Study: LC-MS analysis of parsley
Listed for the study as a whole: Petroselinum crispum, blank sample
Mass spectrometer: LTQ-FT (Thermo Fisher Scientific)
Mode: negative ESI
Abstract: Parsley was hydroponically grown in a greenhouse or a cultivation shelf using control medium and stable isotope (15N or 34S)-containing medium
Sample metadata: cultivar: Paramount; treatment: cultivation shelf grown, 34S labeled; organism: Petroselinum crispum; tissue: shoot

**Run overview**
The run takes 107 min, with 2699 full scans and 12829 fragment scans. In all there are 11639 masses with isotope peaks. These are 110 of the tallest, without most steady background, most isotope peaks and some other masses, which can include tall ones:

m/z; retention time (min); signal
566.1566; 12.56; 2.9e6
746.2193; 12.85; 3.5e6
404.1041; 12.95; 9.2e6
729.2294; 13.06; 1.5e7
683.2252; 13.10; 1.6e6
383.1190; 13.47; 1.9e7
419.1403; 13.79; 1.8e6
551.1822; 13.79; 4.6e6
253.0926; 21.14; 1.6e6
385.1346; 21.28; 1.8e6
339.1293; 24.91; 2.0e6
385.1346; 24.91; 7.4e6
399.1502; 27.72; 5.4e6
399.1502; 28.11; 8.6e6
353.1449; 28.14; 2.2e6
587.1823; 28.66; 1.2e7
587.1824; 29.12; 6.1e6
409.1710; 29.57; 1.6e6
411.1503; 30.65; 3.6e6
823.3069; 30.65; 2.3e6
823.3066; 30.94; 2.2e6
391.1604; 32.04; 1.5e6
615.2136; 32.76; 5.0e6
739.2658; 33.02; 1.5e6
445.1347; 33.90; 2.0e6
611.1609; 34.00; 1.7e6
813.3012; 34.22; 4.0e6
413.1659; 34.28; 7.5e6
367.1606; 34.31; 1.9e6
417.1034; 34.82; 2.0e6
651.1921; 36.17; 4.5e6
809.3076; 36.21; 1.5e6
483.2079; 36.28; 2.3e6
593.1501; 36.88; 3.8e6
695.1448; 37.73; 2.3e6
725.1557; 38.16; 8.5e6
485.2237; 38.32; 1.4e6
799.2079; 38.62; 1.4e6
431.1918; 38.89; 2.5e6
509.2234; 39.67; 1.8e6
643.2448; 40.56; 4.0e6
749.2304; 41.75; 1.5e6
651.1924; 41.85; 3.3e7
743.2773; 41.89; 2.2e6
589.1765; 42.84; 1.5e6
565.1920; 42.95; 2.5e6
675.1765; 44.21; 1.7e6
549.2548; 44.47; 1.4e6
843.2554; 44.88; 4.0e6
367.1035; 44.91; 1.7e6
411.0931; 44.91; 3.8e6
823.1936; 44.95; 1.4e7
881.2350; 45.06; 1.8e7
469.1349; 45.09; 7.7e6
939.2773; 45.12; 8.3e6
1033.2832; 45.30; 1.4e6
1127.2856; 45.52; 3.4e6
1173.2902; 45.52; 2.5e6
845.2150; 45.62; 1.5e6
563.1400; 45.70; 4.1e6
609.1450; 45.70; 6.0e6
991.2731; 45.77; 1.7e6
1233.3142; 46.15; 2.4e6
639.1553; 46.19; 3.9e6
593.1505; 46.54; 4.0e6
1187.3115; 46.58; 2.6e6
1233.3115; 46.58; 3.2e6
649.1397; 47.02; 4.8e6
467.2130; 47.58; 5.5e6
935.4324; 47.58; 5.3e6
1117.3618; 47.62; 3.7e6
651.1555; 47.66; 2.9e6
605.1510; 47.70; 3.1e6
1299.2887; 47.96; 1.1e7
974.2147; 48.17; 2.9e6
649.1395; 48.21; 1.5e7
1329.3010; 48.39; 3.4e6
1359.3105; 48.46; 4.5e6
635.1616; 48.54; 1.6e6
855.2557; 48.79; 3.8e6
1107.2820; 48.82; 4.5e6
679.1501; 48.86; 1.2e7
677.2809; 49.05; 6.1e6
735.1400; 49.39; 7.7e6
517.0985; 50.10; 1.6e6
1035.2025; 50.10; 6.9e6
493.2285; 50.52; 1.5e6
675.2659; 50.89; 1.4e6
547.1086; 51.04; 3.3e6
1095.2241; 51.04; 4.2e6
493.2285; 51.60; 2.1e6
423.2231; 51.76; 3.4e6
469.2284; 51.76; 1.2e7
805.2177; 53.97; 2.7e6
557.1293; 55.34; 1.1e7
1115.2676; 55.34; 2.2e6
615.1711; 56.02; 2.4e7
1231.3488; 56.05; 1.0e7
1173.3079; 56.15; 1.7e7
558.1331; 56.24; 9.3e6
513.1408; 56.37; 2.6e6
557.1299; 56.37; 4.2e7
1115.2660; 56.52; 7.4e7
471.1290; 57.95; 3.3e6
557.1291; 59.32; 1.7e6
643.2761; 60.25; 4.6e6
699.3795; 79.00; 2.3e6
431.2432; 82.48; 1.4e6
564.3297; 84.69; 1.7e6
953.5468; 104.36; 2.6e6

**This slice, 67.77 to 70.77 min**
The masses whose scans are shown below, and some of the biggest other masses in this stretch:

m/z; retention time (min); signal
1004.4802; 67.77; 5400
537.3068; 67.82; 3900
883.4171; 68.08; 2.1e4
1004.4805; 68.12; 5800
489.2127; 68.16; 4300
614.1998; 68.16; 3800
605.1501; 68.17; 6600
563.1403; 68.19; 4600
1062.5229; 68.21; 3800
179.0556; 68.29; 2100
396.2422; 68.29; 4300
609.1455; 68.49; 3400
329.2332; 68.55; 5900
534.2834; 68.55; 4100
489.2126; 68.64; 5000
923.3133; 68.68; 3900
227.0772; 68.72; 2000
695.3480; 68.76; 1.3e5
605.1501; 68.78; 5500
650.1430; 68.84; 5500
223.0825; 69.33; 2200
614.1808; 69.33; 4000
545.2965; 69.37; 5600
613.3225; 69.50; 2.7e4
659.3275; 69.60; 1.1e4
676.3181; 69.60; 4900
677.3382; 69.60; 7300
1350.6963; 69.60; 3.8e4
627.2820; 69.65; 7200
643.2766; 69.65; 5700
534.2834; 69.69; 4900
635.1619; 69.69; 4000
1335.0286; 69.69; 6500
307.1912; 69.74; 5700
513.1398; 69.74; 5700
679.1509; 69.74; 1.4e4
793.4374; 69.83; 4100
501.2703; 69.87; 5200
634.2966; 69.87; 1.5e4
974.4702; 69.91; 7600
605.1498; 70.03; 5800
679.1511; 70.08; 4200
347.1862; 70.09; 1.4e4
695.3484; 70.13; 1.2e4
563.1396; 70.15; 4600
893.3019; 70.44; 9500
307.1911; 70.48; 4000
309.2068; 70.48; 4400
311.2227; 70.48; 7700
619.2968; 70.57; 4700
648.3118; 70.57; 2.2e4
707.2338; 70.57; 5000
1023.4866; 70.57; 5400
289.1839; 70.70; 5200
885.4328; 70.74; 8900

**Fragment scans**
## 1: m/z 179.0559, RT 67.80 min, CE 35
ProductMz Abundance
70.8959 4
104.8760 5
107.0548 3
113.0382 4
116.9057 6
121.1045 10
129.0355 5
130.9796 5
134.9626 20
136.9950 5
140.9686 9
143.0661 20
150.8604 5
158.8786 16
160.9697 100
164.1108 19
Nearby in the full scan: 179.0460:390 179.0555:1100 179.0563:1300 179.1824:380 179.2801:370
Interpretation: Best ion formula, uncertain: C6H11O6-. Much of the strong signal is not assigned to this ion. The spectrum may be mixed.

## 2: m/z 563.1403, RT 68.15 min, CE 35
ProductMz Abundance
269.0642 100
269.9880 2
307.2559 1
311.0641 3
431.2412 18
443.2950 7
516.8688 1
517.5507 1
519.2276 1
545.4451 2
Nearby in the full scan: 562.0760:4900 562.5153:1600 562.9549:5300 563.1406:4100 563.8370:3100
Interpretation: Best ion formula, uncertain: C26H27O14-. A better scan would help confirm this. The spectrum may be mixed.

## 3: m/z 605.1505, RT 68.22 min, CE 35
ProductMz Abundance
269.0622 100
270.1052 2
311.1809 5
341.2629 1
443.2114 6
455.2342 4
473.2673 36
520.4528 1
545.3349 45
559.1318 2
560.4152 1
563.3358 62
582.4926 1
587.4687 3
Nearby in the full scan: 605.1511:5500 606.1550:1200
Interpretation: Composition C28H29O15-; not identified further. Much of the strong signal is not assigned to this ion.

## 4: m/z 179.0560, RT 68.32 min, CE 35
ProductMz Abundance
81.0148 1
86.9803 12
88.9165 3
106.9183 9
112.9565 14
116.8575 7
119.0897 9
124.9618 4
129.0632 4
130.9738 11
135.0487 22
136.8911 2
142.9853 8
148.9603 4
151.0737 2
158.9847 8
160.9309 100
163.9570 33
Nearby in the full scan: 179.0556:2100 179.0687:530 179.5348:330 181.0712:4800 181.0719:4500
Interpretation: Best ion formula, uncertain: C6H11O6-. Much of the strong signal is not assigned to this ion.

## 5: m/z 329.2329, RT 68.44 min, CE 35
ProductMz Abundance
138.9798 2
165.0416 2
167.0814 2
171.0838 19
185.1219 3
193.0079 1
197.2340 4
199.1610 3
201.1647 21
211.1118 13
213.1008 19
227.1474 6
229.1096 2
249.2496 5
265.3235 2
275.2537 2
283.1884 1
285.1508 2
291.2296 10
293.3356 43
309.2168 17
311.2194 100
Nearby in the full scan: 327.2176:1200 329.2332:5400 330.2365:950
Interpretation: Best ion formula, uncertain: C18H33O5-.

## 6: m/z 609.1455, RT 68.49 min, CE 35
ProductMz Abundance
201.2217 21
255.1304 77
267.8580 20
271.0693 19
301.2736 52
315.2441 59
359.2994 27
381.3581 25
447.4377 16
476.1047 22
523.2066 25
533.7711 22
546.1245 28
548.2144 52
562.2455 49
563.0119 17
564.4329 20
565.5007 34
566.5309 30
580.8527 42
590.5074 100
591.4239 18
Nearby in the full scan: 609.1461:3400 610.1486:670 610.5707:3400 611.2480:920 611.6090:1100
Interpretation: Best ion formula, uncertain: C27H29O16-. Much of the strong signal is not assigned to this ion.

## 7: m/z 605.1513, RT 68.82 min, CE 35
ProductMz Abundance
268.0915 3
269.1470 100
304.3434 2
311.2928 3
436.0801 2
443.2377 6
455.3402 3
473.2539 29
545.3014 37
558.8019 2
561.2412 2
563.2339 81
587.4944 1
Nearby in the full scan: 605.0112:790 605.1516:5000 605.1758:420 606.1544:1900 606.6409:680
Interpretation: Best ion formula, uncertain: C28H29O15-. A better scan would help confirm this. Much of the strong signal is not assigned to this ion.

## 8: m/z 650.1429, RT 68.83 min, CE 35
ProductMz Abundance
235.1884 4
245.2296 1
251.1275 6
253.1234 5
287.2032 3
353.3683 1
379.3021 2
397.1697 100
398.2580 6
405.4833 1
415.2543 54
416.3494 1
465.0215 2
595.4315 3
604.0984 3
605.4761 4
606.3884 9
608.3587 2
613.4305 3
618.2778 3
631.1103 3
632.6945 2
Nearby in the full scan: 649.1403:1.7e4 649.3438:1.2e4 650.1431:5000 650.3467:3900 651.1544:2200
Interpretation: Best ion formula, uncertain: C29H29O17-. What was isolated is the M+1 isotope of that ion. The spectrum may be mixed.

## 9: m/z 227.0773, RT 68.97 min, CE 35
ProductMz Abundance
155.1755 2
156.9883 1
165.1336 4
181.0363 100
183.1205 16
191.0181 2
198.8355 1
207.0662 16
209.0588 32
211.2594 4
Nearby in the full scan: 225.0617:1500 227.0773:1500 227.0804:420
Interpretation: Best ion formula, uncertain: C7H15O8-.
Peaks: 181.0363: C5H9O7- (C2H6O lost)

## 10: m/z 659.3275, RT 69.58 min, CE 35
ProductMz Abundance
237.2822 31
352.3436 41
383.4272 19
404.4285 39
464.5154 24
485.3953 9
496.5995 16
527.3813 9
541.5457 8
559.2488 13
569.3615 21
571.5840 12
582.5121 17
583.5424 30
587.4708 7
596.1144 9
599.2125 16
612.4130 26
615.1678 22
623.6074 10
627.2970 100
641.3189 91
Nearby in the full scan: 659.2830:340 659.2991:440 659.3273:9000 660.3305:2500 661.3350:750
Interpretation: Best ion formula, uncertain: C32H51O14-. Another ion of the same compound would help confirm this. Much of the strong signal is not assigned to this ion.

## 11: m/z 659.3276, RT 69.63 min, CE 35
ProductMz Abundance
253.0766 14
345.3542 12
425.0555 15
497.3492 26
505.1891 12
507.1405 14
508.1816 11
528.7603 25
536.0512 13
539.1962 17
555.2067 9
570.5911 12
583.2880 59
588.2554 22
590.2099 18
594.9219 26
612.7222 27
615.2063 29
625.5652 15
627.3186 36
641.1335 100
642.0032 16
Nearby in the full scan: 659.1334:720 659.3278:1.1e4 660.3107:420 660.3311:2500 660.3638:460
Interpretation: Best ion formula, uncertain: C32H51O14-. Another ion of the same compound would help confirm this. Much of the strong signal is not assigned to this ion.

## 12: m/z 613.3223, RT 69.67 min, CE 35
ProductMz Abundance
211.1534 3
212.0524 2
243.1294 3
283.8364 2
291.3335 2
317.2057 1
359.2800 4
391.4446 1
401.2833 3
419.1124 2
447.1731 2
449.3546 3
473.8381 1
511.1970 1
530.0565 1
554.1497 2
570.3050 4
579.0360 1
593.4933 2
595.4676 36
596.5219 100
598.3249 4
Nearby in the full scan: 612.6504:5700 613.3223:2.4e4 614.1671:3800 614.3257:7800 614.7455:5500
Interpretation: Appears at about the same time as scan 10, and the two masses fit one molecule, C31H50O12, as [M+HCOO]- there and [M-H]- here. The ion is then C31H49O12-.

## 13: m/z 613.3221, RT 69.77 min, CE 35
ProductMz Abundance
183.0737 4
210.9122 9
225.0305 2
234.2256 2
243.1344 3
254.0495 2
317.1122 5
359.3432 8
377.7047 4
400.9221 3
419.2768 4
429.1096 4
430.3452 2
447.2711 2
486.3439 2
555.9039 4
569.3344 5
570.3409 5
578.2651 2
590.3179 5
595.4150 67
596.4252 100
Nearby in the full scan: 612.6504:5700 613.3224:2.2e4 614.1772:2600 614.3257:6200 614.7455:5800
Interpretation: Elutes with scan 10, and together they fit one molecule, C31H50O12, as [M+HCOO]- there and [M-H]- here. So this ion is probably C31H49O12-.

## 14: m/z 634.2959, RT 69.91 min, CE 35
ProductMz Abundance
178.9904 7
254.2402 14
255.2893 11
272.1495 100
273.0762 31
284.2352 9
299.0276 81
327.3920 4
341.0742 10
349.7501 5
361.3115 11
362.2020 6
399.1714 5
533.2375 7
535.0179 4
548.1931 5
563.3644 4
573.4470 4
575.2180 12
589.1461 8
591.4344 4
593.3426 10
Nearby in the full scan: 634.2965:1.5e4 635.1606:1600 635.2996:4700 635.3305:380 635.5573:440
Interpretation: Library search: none. Candidate ion formulas, none certain: C35H44N3O6S- 0.18; C36H45NO7P- 0.16.

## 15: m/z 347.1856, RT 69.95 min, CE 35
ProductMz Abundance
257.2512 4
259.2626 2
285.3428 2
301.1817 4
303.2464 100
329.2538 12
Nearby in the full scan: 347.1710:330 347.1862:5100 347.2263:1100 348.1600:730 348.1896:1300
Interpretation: Best ion formula, uncertain: C20H27O5-. Much of the strong signal is not assigned to this ion.

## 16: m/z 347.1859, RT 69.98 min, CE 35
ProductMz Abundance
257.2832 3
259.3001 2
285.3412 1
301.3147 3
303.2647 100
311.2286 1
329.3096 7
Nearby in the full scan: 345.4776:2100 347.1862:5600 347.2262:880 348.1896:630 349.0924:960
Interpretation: Best ion formula, uncertain: C20H27O5-. A better scan would help confirm this. Much of the strong signal is not assigned to this ion.

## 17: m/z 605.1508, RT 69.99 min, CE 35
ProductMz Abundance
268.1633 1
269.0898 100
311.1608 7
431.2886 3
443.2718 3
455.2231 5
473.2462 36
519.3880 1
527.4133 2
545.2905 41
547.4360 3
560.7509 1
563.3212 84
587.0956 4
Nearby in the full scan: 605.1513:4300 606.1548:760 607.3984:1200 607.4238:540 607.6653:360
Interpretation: Best ion formula, uncertain: C28H29O15-. A better scan would help confirm this. Much of the strong signal is not assigned to this ion.

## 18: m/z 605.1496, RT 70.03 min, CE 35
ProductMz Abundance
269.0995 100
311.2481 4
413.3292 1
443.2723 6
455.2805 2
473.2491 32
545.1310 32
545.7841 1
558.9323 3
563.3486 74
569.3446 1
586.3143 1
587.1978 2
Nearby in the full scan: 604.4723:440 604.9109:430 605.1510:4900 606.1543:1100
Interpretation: Composition C28H29O15-; not identified further. A better scan would help confirm this.

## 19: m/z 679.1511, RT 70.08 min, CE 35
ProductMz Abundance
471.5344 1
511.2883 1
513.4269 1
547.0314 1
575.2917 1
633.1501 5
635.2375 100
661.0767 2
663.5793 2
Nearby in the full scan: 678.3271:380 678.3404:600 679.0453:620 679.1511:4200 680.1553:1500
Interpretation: Best ion formula, uncertain: C30H31O18-. Much of the strong signal is not assigned to this ion.

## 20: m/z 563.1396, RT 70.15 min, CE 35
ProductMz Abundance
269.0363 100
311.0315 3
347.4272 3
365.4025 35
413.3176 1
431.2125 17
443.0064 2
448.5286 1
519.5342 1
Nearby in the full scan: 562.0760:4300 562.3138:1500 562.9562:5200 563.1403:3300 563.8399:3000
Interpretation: Composition C26H27O14-; not identified further. Much of the strong signal is not assigned to this ion. The spectrum may be mixed.

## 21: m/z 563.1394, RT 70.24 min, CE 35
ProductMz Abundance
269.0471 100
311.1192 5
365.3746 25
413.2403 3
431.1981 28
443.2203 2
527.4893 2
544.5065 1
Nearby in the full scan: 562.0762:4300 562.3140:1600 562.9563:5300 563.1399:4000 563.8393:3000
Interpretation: Composition C26H27O14-; not identified further. A better scan would help confirm this. The spectrum may be mixed.

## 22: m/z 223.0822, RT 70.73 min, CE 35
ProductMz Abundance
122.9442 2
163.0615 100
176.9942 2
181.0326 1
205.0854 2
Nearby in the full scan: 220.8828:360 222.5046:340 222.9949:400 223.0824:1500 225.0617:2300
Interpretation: Composition C8H15O7-; not identified further.
Peaks: 163.0615: C6H11O5- (C2H4O2 lost)

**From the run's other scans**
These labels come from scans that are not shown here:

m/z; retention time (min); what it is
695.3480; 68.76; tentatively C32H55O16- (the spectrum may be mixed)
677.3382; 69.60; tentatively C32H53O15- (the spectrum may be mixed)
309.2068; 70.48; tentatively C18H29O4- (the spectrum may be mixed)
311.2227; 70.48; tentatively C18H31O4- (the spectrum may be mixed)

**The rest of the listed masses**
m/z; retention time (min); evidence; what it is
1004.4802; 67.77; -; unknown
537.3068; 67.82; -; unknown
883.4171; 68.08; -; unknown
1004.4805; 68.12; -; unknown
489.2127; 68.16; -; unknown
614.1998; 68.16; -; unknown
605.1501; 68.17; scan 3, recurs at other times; probably C28H29O15- (the spectrum may be mixed) (perhaps background, or a peak's tail)
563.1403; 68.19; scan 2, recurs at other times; tentatively C26H27O14- (the spectrum may be mixed) (perhaps background, or a peak's tail)
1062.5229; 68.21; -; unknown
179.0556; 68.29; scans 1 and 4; tentatively C6H11O6- (the spectrum may be mixed)
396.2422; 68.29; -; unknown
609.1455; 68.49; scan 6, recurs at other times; tentatively C27H29O16- (the spectrum may be mixed) (perhaps background, or a peak's tail)
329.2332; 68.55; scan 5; tentatively C18H33O5-
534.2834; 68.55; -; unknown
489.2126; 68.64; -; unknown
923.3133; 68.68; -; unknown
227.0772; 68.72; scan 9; tentatively C7H15O8-
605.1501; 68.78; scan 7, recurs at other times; tentatively C28H29O15- (the spectrum may be mixed) (perhaps background, or a peak's tail)
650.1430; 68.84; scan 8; perhaps an isotope peak of C29H29O17-
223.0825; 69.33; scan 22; C8H15O7-
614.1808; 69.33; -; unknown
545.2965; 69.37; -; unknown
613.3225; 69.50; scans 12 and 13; probably C31H49O12- (the spectrum may be mixed), which with 659.3275 and 676.3181 fits [M-H]- of C31H50O12
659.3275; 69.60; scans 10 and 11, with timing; probably [M+HCOO]- of the molecule that gives 613.3225 (C31H50O12)
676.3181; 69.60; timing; probably [M+NO3]- of the molecule that gives 613.3225 (C31H50O12)
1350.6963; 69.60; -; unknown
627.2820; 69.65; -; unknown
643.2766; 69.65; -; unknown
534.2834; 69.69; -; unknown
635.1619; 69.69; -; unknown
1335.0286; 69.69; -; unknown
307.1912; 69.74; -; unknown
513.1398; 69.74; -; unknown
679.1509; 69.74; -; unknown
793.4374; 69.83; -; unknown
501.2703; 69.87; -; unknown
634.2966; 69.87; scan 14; unknown
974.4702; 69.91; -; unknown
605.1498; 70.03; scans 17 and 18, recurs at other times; tentatively C28H29O15- (the spectrum may be mixed) (perhaps background, or a peak's tail)
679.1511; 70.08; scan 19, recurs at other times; tentatively C30H31O18- (the spectrum may be mixed) (perhaps background, or a peak's tail)
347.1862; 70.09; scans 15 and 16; tentatively C20H27O5- (the spectrum may be mixed)
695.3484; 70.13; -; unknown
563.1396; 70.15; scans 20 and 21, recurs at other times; probably C26H27O14- (the spectrum may be mixed) (perhaps background, or a peak's tail)
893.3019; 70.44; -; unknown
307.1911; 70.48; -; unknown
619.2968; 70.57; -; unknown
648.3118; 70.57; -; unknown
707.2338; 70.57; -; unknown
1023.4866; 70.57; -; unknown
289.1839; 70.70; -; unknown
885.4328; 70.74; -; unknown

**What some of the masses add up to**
- At 69.50 min, 3 masses probably come from one molecule, C31H50O12: 613.3225 [M-H]-, 659.3275 [M+HCOO]- and 676.3181 [M+NO3]-.